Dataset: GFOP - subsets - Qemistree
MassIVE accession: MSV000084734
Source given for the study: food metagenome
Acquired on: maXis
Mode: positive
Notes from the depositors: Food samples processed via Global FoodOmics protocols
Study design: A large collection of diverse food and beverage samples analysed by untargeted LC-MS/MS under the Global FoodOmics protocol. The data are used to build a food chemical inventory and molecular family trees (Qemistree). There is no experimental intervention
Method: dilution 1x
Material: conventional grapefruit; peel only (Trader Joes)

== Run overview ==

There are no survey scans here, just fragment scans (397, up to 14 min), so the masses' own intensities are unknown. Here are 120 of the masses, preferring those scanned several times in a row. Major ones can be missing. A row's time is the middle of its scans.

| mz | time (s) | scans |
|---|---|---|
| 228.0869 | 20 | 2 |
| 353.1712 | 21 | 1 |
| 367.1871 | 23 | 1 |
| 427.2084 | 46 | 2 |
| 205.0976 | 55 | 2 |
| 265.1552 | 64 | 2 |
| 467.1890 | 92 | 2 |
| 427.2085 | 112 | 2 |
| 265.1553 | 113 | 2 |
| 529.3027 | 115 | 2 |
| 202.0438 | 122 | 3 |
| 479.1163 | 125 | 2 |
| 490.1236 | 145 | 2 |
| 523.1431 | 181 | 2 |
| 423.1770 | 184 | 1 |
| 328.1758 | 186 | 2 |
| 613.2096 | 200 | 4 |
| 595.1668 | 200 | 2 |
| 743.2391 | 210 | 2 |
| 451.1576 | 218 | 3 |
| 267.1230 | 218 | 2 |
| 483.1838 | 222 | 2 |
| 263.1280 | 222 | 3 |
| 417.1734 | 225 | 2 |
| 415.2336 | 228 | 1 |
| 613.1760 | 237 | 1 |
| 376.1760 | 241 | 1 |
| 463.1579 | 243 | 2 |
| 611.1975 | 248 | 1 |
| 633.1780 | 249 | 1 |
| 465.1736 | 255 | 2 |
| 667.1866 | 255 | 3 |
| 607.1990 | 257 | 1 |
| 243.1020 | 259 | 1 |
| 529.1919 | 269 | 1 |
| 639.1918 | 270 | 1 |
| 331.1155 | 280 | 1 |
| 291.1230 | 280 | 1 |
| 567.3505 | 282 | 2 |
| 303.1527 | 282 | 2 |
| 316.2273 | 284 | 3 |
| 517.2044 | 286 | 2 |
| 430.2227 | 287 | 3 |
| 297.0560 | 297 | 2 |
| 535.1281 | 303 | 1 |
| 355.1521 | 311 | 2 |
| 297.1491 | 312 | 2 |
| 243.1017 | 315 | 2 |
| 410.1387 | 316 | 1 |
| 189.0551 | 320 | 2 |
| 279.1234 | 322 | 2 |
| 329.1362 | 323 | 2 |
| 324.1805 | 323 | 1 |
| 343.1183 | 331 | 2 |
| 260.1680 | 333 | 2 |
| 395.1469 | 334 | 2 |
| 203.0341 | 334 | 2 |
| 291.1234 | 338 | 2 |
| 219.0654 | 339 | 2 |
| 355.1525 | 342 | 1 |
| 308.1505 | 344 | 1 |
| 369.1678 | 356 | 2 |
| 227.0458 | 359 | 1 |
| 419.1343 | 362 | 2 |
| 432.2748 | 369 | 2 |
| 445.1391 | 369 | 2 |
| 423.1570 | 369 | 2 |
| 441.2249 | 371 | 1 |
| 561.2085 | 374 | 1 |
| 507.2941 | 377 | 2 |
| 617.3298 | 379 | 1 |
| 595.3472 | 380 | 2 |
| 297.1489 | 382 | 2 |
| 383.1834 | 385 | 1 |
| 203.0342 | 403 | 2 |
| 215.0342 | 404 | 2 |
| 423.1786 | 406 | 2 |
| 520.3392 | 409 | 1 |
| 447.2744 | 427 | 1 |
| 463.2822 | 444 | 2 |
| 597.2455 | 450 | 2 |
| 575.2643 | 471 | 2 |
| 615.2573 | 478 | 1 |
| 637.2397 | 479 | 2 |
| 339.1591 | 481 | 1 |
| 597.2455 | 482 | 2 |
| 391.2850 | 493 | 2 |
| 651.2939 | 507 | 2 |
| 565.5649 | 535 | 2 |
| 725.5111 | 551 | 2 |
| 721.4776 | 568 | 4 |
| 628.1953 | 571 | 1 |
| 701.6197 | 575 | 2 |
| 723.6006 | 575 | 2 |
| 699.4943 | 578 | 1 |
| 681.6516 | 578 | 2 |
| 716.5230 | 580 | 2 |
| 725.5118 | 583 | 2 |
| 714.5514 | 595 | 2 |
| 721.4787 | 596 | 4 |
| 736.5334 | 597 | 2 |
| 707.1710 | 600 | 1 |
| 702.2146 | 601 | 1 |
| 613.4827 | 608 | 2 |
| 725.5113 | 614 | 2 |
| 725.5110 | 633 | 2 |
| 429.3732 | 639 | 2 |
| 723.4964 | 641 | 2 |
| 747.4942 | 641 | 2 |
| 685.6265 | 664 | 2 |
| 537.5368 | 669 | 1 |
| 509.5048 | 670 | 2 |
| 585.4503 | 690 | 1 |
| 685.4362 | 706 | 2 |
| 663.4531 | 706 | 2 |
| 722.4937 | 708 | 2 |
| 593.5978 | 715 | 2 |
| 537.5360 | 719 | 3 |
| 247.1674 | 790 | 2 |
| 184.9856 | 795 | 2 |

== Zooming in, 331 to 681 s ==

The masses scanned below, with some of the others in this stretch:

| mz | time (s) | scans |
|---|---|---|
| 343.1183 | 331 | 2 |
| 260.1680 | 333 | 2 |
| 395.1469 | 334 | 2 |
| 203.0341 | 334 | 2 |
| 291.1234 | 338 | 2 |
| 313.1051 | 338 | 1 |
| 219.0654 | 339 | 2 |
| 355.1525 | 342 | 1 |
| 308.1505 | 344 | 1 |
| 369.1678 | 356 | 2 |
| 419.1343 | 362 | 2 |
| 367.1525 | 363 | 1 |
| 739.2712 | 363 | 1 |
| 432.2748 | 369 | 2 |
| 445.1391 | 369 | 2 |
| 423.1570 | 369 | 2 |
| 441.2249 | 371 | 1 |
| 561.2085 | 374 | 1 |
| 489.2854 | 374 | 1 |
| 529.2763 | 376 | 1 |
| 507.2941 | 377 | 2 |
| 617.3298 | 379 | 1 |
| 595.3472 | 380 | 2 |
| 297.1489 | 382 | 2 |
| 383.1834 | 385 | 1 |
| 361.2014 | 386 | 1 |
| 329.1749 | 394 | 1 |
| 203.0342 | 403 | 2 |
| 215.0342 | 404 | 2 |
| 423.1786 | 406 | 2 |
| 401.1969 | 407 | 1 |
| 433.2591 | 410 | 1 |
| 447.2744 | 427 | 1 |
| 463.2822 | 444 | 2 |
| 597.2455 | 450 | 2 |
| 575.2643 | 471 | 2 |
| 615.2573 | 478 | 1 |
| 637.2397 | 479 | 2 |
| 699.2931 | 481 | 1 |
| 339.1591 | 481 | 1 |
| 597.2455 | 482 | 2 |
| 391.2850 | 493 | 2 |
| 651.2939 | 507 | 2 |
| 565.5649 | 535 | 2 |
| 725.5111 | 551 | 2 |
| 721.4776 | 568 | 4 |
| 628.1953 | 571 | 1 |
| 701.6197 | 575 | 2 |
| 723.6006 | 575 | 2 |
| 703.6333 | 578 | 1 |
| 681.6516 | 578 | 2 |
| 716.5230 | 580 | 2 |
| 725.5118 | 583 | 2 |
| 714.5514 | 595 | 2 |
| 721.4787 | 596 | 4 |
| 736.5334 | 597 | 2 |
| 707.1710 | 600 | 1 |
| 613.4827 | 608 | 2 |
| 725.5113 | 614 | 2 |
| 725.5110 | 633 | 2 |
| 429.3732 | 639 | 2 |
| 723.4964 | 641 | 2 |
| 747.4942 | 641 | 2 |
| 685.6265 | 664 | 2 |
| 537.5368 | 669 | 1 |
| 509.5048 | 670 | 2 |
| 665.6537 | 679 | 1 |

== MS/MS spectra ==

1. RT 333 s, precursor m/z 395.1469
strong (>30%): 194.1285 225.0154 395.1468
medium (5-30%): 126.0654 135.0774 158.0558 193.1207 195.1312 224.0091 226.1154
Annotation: Fragments: 225.0154 C11H6NaO4+, 193.1207 C10H18NaO2+, 135.0774 C7H12NaO+. The ion is C21H24NaO6+. Confidence 1.00. Likely class: Coumarins and derivatives.

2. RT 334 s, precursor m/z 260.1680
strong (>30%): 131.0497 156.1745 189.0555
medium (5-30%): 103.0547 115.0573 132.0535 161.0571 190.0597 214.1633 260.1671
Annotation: Precursor loses CH2O2 to 214.1633. Fragments with one fitting formula: 156.1745 C10H22N+.

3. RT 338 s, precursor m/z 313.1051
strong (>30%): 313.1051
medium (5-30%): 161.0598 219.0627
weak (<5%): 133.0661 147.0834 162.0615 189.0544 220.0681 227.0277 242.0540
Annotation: The ion is C16H18NaO5+. This ion alone may not settle the call.

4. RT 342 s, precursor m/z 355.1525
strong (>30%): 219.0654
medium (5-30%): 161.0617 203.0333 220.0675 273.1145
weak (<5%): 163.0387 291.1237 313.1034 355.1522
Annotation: Ion formula probably C19H24NaO5+. Confidence 0.50.

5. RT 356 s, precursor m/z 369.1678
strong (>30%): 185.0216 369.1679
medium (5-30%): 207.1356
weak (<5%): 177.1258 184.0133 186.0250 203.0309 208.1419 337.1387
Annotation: Peaks explained: 207.1356 C11H20NaO2+, 185.0216 C9H6NaO3+. Tentatively COC(C)(C)C(O)CCC(C)=CCOc1ccc2ccc(=O)oc2c1 (C20H26O5, [M+Na]+). Confidence 0.55.
Chance of each structure for C20H26O5 [M+Na]+: COC(C)(C)C(O)CCC(C)=CCOc1ccc2ccc(=O)oc2c1, p=55%; not listed, p=45%

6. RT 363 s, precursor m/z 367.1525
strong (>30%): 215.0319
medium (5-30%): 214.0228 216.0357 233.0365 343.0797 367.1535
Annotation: Ion formula probably C20H24NaO5+. Confidence 0.84.
Chance of each structure for C20H24O5 [M+Na]+: C=C(CCOc1c(OC)ccc2ccc(=O)oc12)CCC1OC1(C)C, p=12%; COc1c(OCC=C(C)CCC2OC2(C)C)ccc2ccc(=O)oc12, p=9%; not listed, p=79%

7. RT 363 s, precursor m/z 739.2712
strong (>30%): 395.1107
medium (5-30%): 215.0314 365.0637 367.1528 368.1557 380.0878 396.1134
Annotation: Ranked ion formulas (unconfirmed): C40H44NaO12+, score 0.23.

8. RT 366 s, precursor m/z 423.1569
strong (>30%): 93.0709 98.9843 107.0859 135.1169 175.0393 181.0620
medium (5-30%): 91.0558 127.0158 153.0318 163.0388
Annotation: Fragments: 135.1169 C10H15+, 107.0859 C8H11+, 93.0709 C7H9+. Ion formula probably C21H28O7P+. Confidence 0.54.

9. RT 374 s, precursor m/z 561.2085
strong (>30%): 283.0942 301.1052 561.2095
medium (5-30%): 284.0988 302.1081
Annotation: C30H34NaO9+; most likely C30H34O9 as [M+Na]+. No structure assigned. Confidence 0.83.
Chance of each structure for C30H34O9 [M+Na]+: COc1ccc2c(c1CC(O)C(C)(C)O)OC1(C=C2)OC(Cc2c(OC)ccc3ccc(=O)oc23)C(C)(C)O1, p=22%; COc1ccc2ccc(=O)oc2c1CC(OC(Cc1c(OC)ccc2ccc(=O)oc12)C(C)(C)O)C(C)(C)O (in silico), p=7%; C=C(C(=O)OC1CC(=O)C(C2OC(=O)C(=C)C2CCC(C)=O)=C1C)C(C=C1C(=O)C=CC1(C)O)CCC(C)=O, p=6%; not listed, p=65%

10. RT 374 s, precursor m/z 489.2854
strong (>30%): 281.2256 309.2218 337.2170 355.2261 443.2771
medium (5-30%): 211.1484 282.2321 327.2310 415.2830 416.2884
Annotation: Fragments: 309.2218 C22H29O+, 281.2256 C21H29+. Ion formula probably C28H41O7+. Confidence 0.59.

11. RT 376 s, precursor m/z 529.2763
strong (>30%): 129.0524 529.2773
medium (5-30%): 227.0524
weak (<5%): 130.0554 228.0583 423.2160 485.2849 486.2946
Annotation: Peaks explained: 227.0524 C8H12NaO6+, 129.0524 C4H10NaO3+. C28H42NaO8+; most likely C28H42O8 as [M+Na]+. No structure assigned. Confidence 0.70.

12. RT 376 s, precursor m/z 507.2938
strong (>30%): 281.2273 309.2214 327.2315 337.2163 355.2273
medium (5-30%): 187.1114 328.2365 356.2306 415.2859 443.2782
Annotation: Comes out with scan 11, and together they fit one molecule, C28H42O8, as [M+Na]+ there and [M+H]+ here. So this ion is probably C28H43O8+.

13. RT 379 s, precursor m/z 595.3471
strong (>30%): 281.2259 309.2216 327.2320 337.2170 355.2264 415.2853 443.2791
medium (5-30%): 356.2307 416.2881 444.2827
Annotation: C32H51O10+; most likely C32H50O10 as [M+H]+. No structure assigned. This ion alone may not settle the call. Confidence 0.76.

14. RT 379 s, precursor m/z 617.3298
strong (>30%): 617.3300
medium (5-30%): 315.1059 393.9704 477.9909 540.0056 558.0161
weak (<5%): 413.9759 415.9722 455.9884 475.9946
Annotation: Appears at about the same time as scan 13, and together they fit one molecule, C32H50O10, as [M+H]+ there and [M+Na]+ here. So this ion is probably C32H50NaO10+.

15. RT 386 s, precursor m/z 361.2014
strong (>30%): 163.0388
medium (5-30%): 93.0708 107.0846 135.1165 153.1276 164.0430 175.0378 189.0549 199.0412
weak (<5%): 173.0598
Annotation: Fragment formulas: 189.0549 C11H9O3+, 163.0388 C9H7O3+, 153.1276 C10H17O+, 135.1165 C10H15+, 93.0708 C7H9+. C21H29O5+; most likely C21H28O5 as [M+H]+. No structure assigned. Confidence 0.99.
Chance of each structure for C21H28O5 [M+H]+: 7'-O-Ethylmarmi, CCOC(C)(C)C(O)CCC(C)=CCOc1ccc2ccc(=O)oc2c1, p=50%; CCOC(CCC(C)=CCOc1ccc2ccc(=O)oc2c1)C(C)(C)O (in silico), p=3%; not listed, p=47%

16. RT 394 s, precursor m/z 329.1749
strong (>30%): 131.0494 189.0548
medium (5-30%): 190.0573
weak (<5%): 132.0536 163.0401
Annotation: Assigned ions: 189.0548 C11H9O3+, 131.0494 C9H7O+. The ion is C20H25O4+. Confidence 0.99.

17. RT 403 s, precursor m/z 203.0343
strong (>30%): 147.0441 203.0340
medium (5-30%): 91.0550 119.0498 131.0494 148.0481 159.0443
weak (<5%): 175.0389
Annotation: Fragment formulas: 147.0441 C9H7O2+, 131.0494 C9H7O+, 119.0498 C8H7O+. The ion is C11H7O4+. Confidence 1.00.

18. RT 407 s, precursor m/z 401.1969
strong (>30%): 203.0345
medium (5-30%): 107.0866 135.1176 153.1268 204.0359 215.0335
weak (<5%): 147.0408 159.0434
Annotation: C23H29O6+; most likely C23H28O6 as [M+H]+. No structure assigned. This ion alone may not settle the call. Confidence 0.93.

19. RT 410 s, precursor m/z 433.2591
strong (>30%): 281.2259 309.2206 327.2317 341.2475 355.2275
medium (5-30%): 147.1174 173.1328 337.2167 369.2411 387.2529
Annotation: Assigned ions: 327.2317 C22H31O2+, 309.2206 C22H29O+, 281.2259 C21H29+. C25H37O6+; most likely C25H36O6 as [M+H]+. No structure assigned. Confidence 0.90.

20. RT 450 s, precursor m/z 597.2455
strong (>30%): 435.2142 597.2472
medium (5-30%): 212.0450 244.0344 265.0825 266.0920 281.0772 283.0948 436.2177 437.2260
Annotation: Assigned ions: 435.2142 C25H32NaO5+, 283.0948 C15H16NaO4+. C34H38NaO8+; most likely C34H38O8 as [M+Na]+. No structure assigned. Confidence 0.98.

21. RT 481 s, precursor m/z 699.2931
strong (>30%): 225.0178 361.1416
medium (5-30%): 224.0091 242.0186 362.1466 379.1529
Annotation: The ion is C42H44NaO8+. Confidence 0.98.

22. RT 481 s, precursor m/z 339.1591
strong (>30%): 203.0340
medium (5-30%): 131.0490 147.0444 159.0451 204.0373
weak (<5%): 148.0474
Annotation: Assigned ions: 203.0340 C11H7O4+, 147.0444 C9H7O2+. [M+H]+ of C21H22O4, probably Bergamottin, CC(C)=CCCC(C)=CCOc1c2ccoc2cc2oc(=O)ccc12. Confidence 0.72.
Chance of each structure for C21H22O4 [M+H]+: Bergamottin, CC(C)=CCCC(C)=CCOc1c2ccoc2cc2oc(=O)ccc12, p=72%; not listed, p=28%

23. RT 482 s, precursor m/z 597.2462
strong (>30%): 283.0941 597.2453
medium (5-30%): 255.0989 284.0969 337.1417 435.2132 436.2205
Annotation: Assigned ions: 435.2132 C25H32NaO5+, 337.1417 C19H22NaO4+, 283.0941 C15H16NaO4+, 255.0989 C14H16NaO3+. C34H38NaO8+; most likely C34H38O8 as [M+Na]+. No structure assigned. Confidence 0.98.

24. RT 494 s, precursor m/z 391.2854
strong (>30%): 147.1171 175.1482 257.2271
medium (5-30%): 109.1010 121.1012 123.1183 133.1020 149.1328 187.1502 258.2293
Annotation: Fragments: 257.2271 C19H29+, 175.1482 C13H19+. C24H39O4+; most likely C24H38O4 as [M+H]+. No structure assigned. Confidence 0.96.
Chance of each structure for C24H38O4 [M+H]+: CC(C)C1=CC2=CCC3C(C)(C(=O)OCCOCCO)CCCC3(C)C2CC1, p=22%; COCC(O)COC(=O)C1(C)CCCC2(C)C3CCC(C(C)C)=CC3=CCC12, p=7%; CC12CCC3C(CCC4C(C)(C(=O)OCCCCO)CCCC34C)(CC1=O)C2, p=6%; not listed, p=65%

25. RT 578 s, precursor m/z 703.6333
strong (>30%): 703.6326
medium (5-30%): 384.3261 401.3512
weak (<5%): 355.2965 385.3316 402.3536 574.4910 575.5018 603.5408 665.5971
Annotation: C42H84N2NaO4+; most likely C42H84N2O4 as [M+Na]+. No structure assigned. This ion alone may not settle the call. Confidence 0.93.

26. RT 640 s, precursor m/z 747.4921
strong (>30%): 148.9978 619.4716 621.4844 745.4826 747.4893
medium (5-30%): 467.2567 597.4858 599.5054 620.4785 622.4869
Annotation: Assigned product ions: 599.5054 C39H67O4+, 148.9978 C2H7NaO4P+. CCCCCC=CCC=CCCCCCCCC(=O)OCC(COP(=O)(O)OCC)OC(=O)CCCCCCCC=CCC=CCCCCC or a close isomer (C41H73O8P, [M+Na]+). Confidence 0.98.
Chance of each structure for C41H73O8P [M+Na]+: CCCCCC=CCC=CCCCCCCCC(=O)OCC(COP(=O)(O)OCC)OC(=O)CCCCCCCC=CCC=CCCCCC, p=36%; CCCCCC=CCC=CCC=CCC=CCCCC(=O)OC(COC(=O)CCCCCCCCCCCCCCC)COP(=O)(O)OCC, p=9%; CCCCC=CCC=CCCCCCCCC(=O)OCC(COP(=O)(O)OCC)OC(=O)CCCCCCCC=CCC=CCCCCCC, p=3%; not listed, p=52%

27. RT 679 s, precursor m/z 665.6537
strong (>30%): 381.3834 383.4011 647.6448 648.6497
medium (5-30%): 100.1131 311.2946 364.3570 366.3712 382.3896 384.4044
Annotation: Peaks explained: 647.6448 C42H83N2O2+, 383.4011 C24H51N2O+, 381.3834 C24H49N2O+, 311.2946 C20H39O2+. C42H85N2O3+; most likely C42H84N2O3 as [M+H]+. No structure assigned. Confidence 0.99.
Chance of each structure for C42H84N2O3 [M+H]+: CCCCCCCCCCCCCCCCCC(=O)NCCCCCCNC(=O)CCCCCCCCCCC(O)CCCCCC (in silico), p=19%; not listed, p=81%

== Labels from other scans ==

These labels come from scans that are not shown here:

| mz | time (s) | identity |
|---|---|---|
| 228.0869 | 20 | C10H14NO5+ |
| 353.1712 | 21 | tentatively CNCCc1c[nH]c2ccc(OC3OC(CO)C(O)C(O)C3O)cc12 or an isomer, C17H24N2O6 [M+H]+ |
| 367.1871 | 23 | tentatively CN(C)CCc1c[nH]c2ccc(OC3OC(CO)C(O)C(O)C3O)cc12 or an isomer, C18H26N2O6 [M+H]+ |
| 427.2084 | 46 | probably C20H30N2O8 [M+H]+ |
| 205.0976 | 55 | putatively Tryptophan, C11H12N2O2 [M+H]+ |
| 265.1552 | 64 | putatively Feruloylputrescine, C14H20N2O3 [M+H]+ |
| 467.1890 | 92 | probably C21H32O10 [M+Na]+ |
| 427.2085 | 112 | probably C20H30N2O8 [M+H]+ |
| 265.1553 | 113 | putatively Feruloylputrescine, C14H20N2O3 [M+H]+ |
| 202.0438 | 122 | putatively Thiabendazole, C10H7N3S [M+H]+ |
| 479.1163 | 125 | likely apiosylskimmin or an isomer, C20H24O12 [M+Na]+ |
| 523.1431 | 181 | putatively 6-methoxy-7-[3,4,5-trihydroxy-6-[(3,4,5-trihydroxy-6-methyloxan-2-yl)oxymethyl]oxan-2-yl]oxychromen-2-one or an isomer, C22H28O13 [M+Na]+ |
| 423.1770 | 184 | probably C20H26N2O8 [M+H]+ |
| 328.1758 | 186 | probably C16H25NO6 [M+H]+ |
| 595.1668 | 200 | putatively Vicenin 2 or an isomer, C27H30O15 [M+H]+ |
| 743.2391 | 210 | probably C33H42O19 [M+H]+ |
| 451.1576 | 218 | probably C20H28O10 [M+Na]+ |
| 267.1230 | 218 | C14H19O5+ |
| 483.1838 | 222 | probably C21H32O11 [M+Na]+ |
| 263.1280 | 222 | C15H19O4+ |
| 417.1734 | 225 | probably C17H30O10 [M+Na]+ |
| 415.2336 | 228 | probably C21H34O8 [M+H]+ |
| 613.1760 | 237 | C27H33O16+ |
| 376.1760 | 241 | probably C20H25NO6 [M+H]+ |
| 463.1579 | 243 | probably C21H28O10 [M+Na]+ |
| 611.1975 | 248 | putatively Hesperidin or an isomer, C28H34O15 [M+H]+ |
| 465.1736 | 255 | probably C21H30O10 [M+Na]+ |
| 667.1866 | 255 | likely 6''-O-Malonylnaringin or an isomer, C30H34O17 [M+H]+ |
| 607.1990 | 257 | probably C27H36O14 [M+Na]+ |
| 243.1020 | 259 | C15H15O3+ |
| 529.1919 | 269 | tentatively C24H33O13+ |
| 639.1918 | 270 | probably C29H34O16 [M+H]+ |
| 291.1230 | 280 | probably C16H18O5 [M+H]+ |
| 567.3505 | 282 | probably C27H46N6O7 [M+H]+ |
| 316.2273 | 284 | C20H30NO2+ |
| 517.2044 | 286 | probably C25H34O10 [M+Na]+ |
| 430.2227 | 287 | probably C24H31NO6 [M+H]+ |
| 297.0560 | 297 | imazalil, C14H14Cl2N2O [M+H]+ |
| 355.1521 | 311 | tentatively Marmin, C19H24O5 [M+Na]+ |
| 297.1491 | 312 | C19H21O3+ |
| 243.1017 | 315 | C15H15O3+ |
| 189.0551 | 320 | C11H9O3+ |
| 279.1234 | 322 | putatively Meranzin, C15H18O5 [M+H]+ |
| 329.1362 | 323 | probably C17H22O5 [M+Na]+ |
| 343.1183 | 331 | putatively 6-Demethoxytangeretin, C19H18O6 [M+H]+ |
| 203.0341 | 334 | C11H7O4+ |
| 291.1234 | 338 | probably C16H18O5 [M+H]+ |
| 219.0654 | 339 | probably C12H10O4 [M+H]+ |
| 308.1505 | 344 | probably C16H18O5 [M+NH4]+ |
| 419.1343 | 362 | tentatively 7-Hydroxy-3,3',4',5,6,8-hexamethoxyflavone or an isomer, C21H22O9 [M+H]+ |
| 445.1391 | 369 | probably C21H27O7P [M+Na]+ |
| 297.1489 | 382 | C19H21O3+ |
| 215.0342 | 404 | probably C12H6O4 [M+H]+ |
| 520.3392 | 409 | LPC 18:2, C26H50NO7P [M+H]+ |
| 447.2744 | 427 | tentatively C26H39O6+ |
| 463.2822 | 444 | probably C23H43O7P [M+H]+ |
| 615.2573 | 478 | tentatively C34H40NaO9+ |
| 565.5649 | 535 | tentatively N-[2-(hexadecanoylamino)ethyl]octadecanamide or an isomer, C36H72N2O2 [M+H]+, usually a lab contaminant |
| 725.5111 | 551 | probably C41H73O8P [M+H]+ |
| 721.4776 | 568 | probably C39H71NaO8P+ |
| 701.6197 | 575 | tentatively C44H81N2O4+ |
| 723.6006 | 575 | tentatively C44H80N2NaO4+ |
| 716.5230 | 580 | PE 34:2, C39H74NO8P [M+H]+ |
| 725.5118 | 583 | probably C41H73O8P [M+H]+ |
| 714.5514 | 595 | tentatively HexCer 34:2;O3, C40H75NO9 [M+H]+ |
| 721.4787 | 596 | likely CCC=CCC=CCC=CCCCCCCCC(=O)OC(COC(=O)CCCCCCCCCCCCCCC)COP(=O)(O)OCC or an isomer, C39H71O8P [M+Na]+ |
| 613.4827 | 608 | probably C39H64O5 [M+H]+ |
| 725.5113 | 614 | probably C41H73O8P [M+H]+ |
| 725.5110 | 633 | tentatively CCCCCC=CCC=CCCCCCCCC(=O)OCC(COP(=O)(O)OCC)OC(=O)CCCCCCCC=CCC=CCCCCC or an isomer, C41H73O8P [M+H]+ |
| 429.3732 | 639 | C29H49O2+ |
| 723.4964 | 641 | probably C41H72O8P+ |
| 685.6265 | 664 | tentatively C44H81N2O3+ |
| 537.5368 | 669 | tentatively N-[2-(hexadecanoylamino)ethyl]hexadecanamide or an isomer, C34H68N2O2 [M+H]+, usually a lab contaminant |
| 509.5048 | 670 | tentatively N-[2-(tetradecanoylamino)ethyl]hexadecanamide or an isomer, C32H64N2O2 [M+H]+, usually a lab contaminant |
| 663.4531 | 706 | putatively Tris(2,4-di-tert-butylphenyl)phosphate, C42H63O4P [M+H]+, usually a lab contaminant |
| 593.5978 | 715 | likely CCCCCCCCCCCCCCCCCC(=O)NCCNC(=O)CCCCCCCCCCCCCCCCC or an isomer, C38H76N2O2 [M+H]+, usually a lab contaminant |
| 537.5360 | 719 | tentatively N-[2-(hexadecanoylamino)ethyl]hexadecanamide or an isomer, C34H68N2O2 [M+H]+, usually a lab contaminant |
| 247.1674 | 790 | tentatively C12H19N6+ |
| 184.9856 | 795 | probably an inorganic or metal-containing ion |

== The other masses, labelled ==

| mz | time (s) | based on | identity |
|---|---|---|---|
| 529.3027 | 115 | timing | probably [2M+H]+ of the molecule that gives 265.1553 (putatively Feruloylputrescine) |
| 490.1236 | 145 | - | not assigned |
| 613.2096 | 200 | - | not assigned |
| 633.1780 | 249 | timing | probably [M+Na]+ of the molecule that gives 611.1975 (putatively Hesperidin or an isomer) |
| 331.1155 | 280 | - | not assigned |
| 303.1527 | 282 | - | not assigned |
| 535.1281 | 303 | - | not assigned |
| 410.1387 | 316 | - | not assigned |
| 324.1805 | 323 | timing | probably [M+NH4]+ of the molecule that gives 329.1362 (C17H22O5) |
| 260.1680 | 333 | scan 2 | not assigned |
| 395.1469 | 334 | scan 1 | C21H24NaO6+ |
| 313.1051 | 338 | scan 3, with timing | probably [M+Na]+ of the molecule that gives 291.1234 (C16H18O5) |
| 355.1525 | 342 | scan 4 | tentatively C19H24NaO5+ |
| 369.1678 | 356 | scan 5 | tentatively COC(C)(C)C(O)CCC(C)=CCOc1ccc2ccc(=O)oc2c1, C20H26O5 [M+Na]+ |
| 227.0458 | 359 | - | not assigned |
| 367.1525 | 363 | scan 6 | tentatively C20H24NaO5+ |
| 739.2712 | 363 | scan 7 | not assigned |
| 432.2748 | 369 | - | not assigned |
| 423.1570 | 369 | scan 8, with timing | probably [M+H]+ of the molecule that gives 445.1391 (C21H27O7P) |
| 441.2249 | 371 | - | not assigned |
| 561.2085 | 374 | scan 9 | probably C30H34O9 [M+Na]+ |
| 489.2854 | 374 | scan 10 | tentatively C28H41O7+ |
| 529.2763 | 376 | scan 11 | probably C28H42O8 [M+Na]+ |
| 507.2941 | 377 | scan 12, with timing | probably [M+H]+ of the molecule that gives 529.2763 (C28H42O8) |
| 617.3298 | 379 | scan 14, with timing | probably [M+Na]+ of the molecule that gives 595.3472 (C32H50O10) |
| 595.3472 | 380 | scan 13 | probably C32H50O10 [M+H]+ |
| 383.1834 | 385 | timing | probably [M+Na]+ of the molecule that gives 361.2014 (C21H28O5) |
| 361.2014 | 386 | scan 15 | probably C21H28O5 [M+H]+ |
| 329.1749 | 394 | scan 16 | C20H25O4+ |
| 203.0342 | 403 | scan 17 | C11H7O4+ |
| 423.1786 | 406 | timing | probably [M+Na]+ of the molecule that gives 401.1969 (C23H28O6) |
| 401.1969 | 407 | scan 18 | probably C23H28O6 [M+H]+ |
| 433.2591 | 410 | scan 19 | probably C25H36O6 [M+H]+ |
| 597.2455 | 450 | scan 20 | probably C34H38O8 [M+Na]+ |
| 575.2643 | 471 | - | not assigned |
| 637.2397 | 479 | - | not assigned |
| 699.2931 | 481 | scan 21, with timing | probably [2M+Na]+ of the molecule that gives 339.1591 (likely Bergamottin) |
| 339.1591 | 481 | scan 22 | likely Bergamottin, C21H22O4 [M+H]+ |
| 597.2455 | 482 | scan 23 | probably C34H38O8 [M+Na]+ |
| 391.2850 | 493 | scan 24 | probably C24H38O4 [M+H]+ |
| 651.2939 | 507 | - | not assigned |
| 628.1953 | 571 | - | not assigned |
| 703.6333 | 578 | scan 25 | probably C42H84N2O4 [M+Na]+ |
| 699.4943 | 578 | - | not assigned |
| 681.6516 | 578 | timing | probably [M+H]+ of the molecule that gives 703.6333 (C42H84N2O4) |
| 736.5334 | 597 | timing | probably [M+Na]+ of the molecule that gives 714.5514 (tentatively HexCer 34:2;O3) |
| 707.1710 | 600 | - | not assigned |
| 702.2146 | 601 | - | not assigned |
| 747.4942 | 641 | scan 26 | CCCCCC=CCC=CCCCCCCCC(=O)OCC(COP(=O)(O)OCC)OC(=O)CCCCCCCC=CCC=CCCCCC or an isomer, C41H73O8P [M+Na]+ |
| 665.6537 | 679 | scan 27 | probably C42H84N2O3 [M+H]+ |
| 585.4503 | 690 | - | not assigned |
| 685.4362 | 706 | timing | probably [M+Na]+ of the molecule that gives 663.4531 (putatively Tris(2,4-di-tert-butylphenyl)phosphate), usually a lab contaminant |
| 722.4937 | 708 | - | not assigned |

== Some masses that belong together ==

- At 113 s, 2 masses probably come from one molecule, putatively Feruloylputrescine (C14H20N2O3): 265.1553 [M+H]+ and 529.3027 [2M+H]+.
- At 248 s, 2 masses probably come from one molecule, putatively Hesperidin or an isomer (C28H34O15): 611.1975 [M+H]+ and 633.1780 [M+Na]+.
- At 323 s, 2 masses probably come from one molecule, C17H22O5: 329.1362 [M+Na]+ and 324.1805 [M+NH4]+.
- At 338 s, 2 masses probably come from one molecule, C16H18O5: 291.1234 [M+H]+ and 313.1051 [M+Na]+.
- At 369 s, 2 masses probably come from one molecule, C21H27O7P: 445.1391 [M+Na]+ and 423.1570 [M+H]+.
- At 376 s, 2 masses probably come from one molecule, C28H42O8: 529.2763 [M+Na]+ and 507.2941 [M+H]+.
- At 380 s, 2 masses probably come from one molecule, C32H50O10: 595.3472 [M+H]+ and 617.3298 [M+Na]+.
- At 386 s, 2 masses probably come from one molecule, C21H28O5: 361.2014 [M+H]+ and 383.1834 [M+Na]+.
- At 407 s, 2 masses probably come from one molecule, C23H28O6: 401.1969 [M+H]+ and 423.1786 [M+Na]+.
- At 481 s, 2 masses probably come from one molecule, likely Bergamottin (C21H22O4): 339.1591 [M+H]+ and 699.2931 [2M+Na]+.
- At 578 s, 2 masses probably come from one molecule, C42H84N2O4: 703.6333 [M+Na]+ and 681.6516 [M+H]+.
- At 595 s, 2 masses probably come from one molecule, tentatively HexCer 34:2;O3 (C40H75NO9): 714.5514 [M+H]+ and 736.5334 [M+Na]+.
- At 706 s, 2 masses probably come from one molecule, putatively Tris(2,4-di-tert-butylphenyl)phosphate (C42H63O4P), usually a lab contaminant: 663.4531 [M+H]+ and 685.4362 [M+Na]+.